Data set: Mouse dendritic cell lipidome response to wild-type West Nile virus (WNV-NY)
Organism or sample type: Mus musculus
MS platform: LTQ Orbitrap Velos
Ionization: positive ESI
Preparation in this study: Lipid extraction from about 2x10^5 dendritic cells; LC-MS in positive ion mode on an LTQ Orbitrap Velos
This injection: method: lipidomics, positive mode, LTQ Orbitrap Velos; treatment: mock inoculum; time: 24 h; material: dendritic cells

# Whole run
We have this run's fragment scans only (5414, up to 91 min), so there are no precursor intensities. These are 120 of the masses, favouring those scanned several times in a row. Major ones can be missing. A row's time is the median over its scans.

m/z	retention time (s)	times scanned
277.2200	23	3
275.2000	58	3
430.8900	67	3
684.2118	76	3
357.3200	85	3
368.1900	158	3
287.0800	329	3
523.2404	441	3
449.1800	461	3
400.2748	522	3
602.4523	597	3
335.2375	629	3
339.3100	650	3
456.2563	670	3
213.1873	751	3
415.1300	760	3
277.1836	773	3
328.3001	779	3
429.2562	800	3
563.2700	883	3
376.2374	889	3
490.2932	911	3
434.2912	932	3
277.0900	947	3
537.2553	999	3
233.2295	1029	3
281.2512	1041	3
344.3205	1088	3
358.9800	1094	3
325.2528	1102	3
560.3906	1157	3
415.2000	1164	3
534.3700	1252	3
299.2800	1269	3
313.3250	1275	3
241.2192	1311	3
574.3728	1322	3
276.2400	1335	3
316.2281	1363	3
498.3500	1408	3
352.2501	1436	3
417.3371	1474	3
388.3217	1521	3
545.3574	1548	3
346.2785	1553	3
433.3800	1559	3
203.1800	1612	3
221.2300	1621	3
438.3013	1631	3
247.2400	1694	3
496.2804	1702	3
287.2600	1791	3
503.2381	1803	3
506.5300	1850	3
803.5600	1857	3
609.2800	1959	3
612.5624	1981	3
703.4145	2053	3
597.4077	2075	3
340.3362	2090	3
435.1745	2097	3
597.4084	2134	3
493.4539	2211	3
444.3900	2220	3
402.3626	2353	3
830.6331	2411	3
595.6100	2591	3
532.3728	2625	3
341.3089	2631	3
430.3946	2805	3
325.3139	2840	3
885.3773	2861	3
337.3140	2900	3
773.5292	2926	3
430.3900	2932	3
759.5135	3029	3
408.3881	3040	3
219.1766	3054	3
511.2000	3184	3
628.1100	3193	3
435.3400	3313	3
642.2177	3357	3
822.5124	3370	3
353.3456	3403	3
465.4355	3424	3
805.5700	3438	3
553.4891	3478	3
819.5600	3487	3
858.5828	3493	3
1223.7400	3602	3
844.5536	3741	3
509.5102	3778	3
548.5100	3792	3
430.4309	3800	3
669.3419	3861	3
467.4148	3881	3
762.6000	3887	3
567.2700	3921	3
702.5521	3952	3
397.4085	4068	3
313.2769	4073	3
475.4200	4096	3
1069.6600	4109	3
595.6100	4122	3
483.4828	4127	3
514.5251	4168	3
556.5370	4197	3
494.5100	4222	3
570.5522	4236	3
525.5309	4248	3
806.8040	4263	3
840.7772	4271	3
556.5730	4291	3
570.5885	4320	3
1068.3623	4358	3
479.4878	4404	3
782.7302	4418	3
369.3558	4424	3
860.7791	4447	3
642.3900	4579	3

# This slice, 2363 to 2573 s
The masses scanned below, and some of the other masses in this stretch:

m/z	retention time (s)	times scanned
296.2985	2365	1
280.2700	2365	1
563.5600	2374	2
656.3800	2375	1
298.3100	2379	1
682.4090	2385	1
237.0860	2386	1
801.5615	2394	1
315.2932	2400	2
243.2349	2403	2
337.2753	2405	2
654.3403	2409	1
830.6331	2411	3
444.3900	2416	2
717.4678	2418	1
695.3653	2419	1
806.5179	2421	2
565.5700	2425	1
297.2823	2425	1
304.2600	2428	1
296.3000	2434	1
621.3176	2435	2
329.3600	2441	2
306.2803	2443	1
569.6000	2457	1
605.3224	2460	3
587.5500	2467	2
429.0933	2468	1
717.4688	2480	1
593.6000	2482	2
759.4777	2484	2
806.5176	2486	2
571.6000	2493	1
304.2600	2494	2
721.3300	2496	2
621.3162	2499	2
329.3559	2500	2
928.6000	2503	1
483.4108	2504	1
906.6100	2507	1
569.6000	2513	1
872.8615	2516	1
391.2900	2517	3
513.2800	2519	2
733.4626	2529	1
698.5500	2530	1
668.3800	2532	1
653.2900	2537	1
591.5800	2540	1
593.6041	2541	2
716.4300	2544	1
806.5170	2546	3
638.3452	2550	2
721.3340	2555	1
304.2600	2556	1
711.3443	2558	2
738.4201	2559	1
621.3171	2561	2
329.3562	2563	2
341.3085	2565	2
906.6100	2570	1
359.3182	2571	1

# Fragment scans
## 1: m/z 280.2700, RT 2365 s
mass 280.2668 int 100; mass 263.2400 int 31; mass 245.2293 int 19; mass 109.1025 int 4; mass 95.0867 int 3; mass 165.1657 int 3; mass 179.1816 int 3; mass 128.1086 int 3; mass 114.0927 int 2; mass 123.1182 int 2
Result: Unassigned.

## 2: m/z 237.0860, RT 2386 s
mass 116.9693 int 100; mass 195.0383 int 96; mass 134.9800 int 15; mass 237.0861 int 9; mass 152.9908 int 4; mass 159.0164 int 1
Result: Probably not a sample metabolite as such: calcium adduct ion, CaC8H21O3S+. (p = 0.93)

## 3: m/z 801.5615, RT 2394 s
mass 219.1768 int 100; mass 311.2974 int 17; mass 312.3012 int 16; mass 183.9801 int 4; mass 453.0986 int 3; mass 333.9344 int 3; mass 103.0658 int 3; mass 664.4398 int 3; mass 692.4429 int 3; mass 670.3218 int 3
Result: Best ion formula, uncertain: C48H73N4O6+. Another ion of the same compound would help confirm this. (p = 0.69).
Fragment ions: 219.1768 C15H23O+; 311.2974 C20H39O2+

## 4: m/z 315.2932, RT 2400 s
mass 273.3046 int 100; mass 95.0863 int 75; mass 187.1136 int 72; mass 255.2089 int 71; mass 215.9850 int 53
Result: Best ion formula, uncertain: C19H39O3+. This scan alone may not settle the call.

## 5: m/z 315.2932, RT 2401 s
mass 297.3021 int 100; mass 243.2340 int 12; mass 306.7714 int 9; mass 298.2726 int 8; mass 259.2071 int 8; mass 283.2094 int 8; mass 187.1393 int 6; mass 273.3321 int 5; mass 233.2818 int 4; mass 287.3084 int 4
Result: Best ion formula, uncertain: C19H39O3+. This scan alone may not settle the call. Much of the strong signal is not assigned to this ion.

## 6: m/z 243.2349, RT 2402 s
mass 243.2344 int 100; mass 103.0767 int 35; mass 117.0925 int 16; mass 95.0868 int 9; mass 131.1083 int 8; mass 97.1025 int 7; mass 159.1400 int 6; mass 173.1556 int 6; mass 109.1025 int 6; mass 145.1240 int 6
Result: Likely formula C15H30O2 ([M+H]+, ion C15H31O2+). (p = 0.99). Likely class: Fatty Acyls.
Fragment ions: 95.0868 C7H11+; 97.1025 C7H13+ loss of C8H18O2; 103.0767 C5H11O2+ loss of C10H20; 109.1025 C8H13+; 117.0925 C6H13O2+ loss of C9H18; 131.1083 C7H15O2+ loss of C8H16; 145.1240 C8H17O2+ loss of C7H14; 159.1400 C9H19O2+ loss of C6H12; 173.1556 C10H21O2+ loss of C5H10; 243.2344 C15H31O2+ (precursor)

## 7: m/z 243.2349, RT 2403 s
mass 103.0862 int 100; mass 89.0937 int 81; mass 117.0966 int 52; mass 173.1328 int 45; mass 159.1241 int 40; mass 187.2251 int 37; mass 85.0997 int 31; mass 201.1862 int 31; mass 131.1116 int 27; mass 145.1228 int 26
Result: The ion is C15H31O2+. This scan alone may not settle the call. Much of the strong signal is not assigned to this ion.

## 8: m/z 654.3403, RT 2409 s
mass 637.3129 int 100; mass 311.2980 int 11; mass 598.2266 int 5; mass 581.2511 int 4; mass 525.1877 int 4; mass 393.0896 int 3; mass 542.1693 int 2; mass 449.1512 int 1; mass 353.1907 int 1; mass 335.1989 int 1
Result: Candidate ion formulas, none certain: C30H56NO10S2+, score 0.56. If C30H56NO10S2+: peaks explained: 637.3129 C30H53O10S2+, 311.2980 C20H39O2+.

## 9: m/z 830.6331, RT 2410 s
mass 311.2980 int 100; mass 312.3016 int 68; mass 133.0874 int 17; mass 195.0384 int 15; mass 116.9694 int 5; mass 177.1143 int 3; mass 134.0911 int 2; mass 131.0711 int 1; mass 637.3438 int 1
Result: Tentatively CCCCCCCCCCCCCCCCCC(=O)OCCOCCOCCOCCOCCOCCOCCOCCOCCOCCOCCOCCO or a related isomer (C42H84O14, [M+NH4]+). (p = 0.70).
Fragment ions: 133.0874 C6H13O3+; 311.2980 C20H39O2+

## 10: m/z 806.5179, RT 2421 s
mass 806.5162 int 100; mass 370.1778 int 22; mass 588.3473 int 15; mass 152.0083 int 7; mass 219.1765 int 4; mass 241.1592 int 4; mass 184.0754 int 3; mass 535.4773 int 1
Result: Tentatively CC(C)Cc1cc(Cn2c(=O)n(Cc3cc(CC(C)C)c(O)c(C(C)(C)C)c3)c(=O)n(Cc3cc(CC(C)C)c(O)c(C(C)(C)C)c3)c2=O)cc(C(C)(C)C)c1O or a related isomer (C48H69N3O6, [M+Na]+). (p = 0.51). Likely class: Benzene and substituted derivatives.
Fragment ions: 152.0083 C3H3N3NaO3+; 184.0754 C10H11NNaO+; 219.1765 C15H23O+; 241.1592 C15H22NaO+; 370.1778 C18H25N3NaO4+; 806.5162 C48H69N3NaO6+ (precursor)

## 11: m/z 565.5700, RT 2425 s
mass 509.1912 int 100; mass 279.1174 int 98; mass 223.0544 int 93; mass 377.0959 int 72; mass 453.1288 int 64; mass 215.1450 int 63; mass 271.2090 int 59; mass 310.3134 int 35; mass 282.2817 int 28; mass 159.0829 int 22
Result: Best ion formula, uncertain: C36H73N2O2+.

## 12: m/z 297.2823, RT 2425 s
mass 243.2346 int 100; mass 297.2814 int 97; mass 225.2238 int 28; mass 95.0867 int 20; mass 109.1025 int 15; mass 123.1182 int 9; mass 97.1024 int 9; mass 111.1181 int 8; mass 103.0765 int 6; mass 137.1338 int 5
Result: Best ion formula, uncertain: C19H37O2+. (p = 0.81).
Fragment ions: 95.0867 C7H11+; 97.1024 C7H13+; 103.0765 C5H11O2+ loss of C14H26; 109.1025 C8H13+ loss of C11H24O2; 111.1181 C8H15+ loss of C11H22O2; 123.1182 C9H15+ loss of C10H22O2; 137.1338 C10H17+ loss of C9H20O2; 225.2238 C15H29O+ loss of C4H8O; 243.2346 C15H31O2+ loss of C4H6; 297.2814 C19H37O2+ (precursor)
Possible structures for C19H36O2 [M+H]+ (probability): 0.15 cyclobutyl pentadecanoate, CCCCCCCCCCCCCCC(=O)OC1CCC1; 0.85 something else

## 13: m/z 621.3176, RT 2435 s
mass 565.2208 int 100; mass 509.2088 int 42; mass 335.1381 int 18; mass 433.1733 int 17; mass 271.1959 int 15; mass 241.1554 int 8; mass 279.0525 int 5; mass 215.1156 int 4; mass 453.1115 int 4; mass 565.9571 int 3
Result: The ion is C33H51O7P2+. This scan alone may not settle the call. Much of the strong signal is not assigned to this ion.

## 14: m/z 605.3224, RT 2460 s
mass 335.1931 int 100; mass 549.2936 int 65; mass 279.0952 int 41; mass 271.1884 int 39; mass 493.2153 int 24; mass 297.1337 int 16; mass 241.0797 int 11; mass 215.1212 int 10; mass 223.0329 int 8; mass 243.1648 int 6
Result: Likely Bis (2,4-di-tert-butylphenyl) pentaerythritol diphosphite, CC(C)(C)c1ccc(OP2OCC3(CO2)COP(Oc2ccc(C(C)(C)C)cc2C(C)(C)C)OC3)c(C(C)(C)C)c1 (C33H50O6P2, [M+H]+). (p = 0.73). Likely class: Benzene and substituted derivatives. This scan alone may not settle the call.
Fragment ions: 279.0952 C11H21O4P2+; 335.1931 C16H33O3P2+; 549.2936 C30H47O5P2+ loss of C3H4O
Possible structures for C33H50O6P2 [M+H]+ (probability): 0.73 Bis (2,4-di-tert-butylphenyl) pentaerythritol diphosphite, CC(C)(C)c1ccc(OP2OCC3(CO2)COP(Oc2ccc(C(C)(C)C)cc2C(C)(C)C)OC3)c(C(C)(C)C)c1; 0.27 something else

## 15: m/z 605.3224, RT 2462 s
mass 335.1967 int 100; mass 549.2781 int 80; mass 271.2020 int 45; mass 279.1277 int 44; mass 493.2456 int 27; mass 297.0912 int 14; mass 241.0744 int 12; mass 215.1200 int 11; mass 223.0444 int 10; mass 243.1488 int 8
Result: The ion is C33H51O6P2+. This scan alone may not settle the call.

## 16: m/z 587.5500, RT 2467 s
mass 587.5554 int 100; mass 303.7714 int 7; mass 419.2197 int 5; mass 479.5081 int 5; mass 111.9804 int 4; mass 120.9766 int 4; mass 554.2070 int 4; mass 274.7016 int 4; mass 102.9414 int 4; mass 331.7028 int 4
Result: Reads as inorganic or metal-containing ion. (p = 0.65)

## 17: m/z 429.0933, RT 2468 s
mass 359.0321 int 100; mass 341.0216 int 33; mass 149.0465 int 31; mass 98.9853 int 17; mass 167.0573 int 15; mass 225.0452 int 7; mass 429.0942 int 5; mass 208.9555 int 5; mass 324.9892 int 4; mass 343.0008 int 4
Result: Reads as siloxane background ion. (p = 0.95)

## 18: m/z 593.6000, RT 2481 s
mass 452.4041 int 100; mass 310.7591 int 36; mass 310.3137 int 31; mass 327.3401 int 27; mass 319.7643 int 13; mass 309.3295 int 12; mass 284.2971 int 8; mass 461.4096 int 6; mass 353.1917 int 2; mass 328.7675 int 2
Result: Best ion formula, uncertain: C38H77N2O2+. Much of the strong signal is not assigned to this ion.

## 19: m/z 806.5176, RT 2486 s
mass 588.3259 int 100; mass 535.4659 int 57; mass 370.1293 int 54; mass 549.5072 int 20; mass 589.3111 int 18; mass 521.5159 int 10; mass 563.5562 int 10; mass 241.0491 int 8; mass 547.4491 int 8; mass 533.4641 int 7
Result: Likely formula C48H69N3O6 ([M+Na]+, ion C48H69N3NaO6+). This scan alone may not settle the call. (p = 0.75).
Fragment ions: 370.1293 C18H21NNaO6+; 521.5159 C38H65+; 533.4641 C34H61O4+; 547.4491 C31H60N2NaO4+; 588.3259 C36H43N3NaO3+; 589.3111 C36H42N2NaO4+

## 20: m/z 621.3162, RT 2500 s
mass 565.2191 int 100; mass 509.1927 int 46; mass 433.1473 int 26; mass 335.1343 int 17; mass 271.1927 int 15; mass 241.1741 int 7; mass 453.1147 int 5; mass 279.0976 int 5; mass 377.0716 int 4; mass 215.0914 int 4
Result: The ion is C33H51O7P2+. This scan alone may not settle the call. Much of the strong signal is not assigned to this ion.

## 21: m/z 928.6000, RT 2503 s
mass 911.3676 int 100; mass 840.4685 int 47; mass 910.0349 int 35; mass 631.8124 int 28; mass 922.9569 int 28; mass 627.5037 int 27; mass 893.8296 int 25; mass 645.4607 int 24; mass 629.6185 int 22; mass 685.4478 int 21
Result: Best ion formula, uncertain: C49H87NO13P+.

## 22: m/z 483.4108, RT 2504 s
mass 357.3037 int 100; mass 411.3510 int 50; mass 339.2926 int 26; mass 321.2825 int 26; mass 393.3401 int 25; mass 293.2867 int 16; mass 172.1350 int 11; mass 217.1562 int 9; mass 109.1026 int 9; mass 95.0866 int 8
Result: Fragments with one fitting formula: 109.1026 C8H13+, 95.0866 C7H11+.

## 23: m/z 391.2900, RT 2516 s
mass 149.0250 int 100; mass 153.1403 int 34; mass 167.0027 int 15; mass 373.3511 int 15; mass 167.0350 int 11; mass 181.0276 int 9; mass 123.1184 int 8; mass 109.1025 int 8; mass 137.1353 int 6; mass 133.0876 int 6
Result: Likely formula C24H38O4 ([M+H]+, ion C24H39O4+). This scan alone may not settle the call. (p = 0.79).
Fragment ions: 109.1025 C8H13+; 123.1184 C9H15+; 149.0250 C8H5O3+; 167.0350 C8H7O4+

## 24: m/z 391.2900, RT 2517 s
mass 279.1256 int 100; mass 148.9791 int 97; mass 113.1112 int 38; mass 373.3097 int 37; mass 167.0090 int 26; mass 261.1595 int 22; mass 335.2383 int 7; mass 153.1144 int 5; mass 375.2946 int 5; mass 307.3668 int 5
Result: Best ion formula, uncertain: C24H39O4+. This scan alone may not settle the call. Much of the strong signal is not assigned to this ion.

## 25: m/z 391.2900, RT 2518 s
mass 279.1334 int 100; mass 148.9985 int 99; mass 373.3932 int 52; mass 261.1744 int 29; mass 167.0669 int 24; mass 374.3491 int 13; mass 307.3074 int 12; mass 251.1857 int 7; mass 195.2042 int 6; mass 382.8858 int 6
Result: Best ion formula, uncertain: C24H39O4+. This scan alone may not settle the call. Much of the strong signal is not assigned to this ion.

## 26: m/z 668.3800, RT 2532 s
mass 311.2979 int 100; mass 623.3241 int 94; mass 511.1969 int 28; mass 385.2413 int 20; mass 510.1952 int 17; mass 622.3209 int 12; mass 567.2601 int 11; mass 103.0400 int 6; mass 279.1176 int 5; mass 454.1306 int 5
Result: Neutral losses: C2H7N to 623.3241. Fragments with one fitting formula: 103.0400 C4H7O3+.

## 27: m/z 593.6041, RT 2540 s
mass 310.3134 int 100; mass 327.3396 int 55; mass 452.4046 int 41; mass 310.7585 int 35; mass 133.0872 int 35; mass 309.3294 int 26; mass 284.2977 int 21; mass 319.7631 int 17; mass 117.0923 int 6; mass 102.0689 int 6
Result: Tentatively CCCCCCCCCCCCCCCCCC(=O)NCCNC(=O)CCCCCCCCCCCCCCCCC or a related isomer (C38H76N2O2, [M+H]+). (p = 0.50).
Fragment ions: 117.0923 C6H13O2+; 284.2977 C18H38NO+; 309.3294 C20H41N2+; 310.3134 C20H40NO+; 327.3396 C20H43N2O+
Possible structures for C38H76N2O2 [M+H]+ (probability): 0.38 CCCCCCCCCCCCCCCCCC(=O)NCCNC(=O)CCCCCCCCCCCCCCCCC; 0.62 something else

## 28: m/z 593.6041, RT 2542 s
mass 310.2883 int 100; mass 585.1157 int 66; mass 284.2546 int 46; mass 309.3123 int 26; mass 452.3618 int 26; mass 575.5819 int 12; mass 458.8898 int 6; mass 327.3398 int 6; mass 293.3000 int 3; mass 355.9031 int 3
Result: Best ion formula, uncertain: C38H77N2O2+. This scan alone may not settle the call.

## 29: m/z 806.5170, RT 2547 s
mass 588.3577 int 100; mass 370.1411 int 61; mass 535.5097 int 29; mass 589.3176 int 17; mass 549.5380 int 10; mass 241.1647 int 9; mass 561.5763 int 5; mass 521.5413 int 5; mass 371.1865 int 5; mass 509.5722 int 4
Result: Likely formula C48H69N3O6 ([M+Na]+, ion C48H69N3NaO6+). This scan alone may not settle the call. (p = 0.75).
Fragment ions: 370.1411 C17H21N3NaO5+; 371.1865 C20H28NaO5+; 588.3577 C34H49N2NaO5+•; 589.3176 C32H44N3NaO6+•

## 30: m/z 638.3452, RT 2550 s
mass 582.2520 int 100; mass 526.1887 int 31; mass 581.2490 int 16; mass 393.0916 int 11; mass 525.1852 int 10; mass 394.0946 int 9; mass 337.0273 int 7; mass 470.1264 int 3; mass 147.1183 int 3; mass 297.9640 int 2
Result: Best ion formula, uncertain: C33H54NO7P2+. Another ion of the same compound would help confirm this. Much of the strong signal is not assigned to this ion.

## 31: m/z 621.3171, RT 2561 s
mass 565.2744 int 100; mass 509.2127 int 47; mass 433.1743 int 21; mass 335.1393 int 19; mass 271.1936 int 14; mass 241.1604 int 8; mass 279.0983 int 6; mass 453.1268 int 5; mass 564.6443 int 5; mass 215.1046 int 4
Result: The ion is C33H51O7P2+. This scan alone may not settle the call. Much of the strong signal is not assigned to this ion.

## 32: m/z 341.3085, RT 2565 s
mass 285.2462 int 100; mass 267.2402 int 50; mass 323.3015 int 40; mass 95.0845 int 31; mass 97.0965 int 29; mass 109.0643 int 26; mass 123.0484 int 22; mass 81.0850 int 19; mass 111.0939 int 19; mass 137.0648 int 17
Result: Best ion formula, uncertain: C21H41O3+.

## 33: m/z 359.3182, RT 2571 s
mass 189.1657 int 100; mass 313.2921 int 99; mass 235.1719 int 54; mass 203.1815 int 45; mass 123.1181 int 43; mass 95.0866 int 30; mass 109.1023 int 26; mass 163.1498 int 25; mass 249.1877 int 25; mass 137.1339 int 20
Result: Best ion formula, uncertain: C21H43O4+. Another ion of the same compound would help confirm this. (p = 0.53).
Fragment ions: 95.0866 C7H11+; 109.1023 C8H13+; 123.1181 C9H15+; 137.1339 C10H17+; 163.1498 C12H19+; 189.1657 C14H21+

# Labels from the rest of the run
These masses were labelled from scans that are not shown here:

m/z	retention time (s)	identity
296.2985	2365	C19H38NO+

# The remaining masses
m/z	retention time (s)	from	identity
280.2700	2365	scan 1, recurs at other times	unlabelled (perhaps background, or a peak's tail)
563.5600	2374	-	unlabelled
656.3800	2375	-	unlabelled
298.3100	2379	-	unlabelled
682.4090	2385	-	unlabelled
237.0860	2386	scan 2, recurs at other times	probably a calcium adduct ion (perhaps background, or a peak's tail)
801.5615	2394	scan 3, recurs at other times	tentatively C48H73N4O6+ (perhaps background, or a peak's tail)
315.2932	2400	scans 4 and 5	tentatively C19H39O3+
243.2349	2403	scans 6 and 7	probably C15H30O2 [M+H]+
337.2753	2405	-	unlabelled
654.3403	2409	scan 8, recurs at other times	unlabelled (perhaps background, or a peak's tail)
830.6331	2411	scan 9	tentatively CCCCCCCCCCCCCCCCCC(=O)OCCOCCOCCOCCOCCOCCOCCOCCOCCOCCOCCOCCO or an isomer, C42H84O14 [M+NH4]+, usually a lab contaminant
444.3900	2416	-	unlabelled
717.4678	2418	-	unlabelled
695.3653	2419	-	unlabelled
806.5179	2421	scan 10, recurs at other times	tentatively CC(C)Cc1cc(Cn2c(=O)n(Cc3cc(CC(C)C)c(O)c(C(C)(C)C)c3)c(=O)n(Cc3cc(CC(C)C)c(O)c(C(C)(C)C)c3)c2=O)cc(C(C)(C)C)c1O or an isomer, C48H69N3O6 [M+Na]+, usually a lab contaminant (perhaps background, or a peak's tail)
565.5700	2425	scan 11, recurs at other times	tentatively C36H73N2O2+ (perhaps background, or a peak's tail)
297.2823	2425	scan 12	tentatively C19H37O2+
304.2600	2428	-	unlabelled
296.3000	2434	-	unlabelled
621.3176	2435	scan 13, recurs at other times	probably C33H51O7P2+ (the spectrum may be mixed) (perhaps background, or a peak's tail)
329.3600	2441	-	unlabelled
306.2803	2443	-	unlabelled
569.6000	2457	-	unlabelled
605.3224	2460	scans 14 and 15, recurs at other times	likely Bis (2,4-di-tert-butylphenyl) pentaerythritol diphosphite, C33H50O6P2 [M+H]+, usually a lab contaminant (perhaps background, or a peak's tail)
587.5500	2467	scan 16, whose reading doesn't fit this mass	unlabelled
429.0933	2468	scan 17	probably a siloxane background ion
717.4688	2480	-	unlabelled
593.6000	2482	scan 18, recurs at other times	tentatively C38H77N2O2+ (the spectrum may be mixed) (perhaps background, or a peak's tail)
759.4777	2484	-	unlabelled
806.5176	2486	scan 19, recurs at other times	probably C48H69N3O6 [M+Na]+ (perhaps background, or a peak's tail)
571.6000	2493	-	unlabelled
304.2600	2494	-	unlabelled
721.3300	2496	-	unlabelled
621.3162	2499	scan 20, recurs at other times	probably C33H51O7P2+ (the spectrum may be mixed) (perhaps background, or a peak's tail)
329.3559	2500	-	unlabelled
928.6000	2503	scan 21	tentatively C49H87NO13P+
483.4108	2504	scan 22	unlabelled
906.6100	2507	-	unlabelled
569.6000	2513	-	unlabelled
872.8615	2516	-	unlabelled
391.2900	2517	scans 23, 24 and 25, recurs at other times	probably C24H38O4 [M+H]+ (perhaps background, or a peak's tail)
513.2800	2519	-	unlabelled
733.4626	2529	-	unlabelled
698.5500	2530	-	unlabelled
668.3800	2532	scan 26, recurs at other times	unlabelled (perhaps background, or a peak's tail)
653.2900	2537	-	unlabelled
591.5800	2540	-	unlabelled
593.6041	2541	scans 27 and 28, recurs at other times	tentatively CCCCCCCCCCCCCCCCCC(=O)NCCNC(=O)CCCCCCCCCCCCCCCCC or an isomer, C38H76N2O2 [M+H]+, usually a lab contaminant (perhaps background, or a peak's tail)
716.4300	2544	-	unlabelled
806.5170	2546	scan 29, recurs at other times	probably C48H69N3O6 [M+Na]+ (perhaps background, or a peak's tail)
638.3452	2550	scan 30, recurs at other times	tentatively C33H54NO7P2+ (the spectrum may be mixed) (perhaps background, or a peak's tail)
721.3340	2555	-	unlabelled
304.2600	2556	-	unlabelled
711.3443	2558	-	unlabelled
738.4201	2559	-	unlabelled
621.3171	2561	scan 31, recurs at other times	probably C33H51O7P2+ (the spectrum may be mixed) (perhaps background, or a peak's tail)
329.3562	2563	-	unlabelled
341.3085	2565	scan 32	tentatively C21H41O3+
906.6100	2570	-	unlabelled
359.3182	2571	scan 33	tentatively C21H43O4+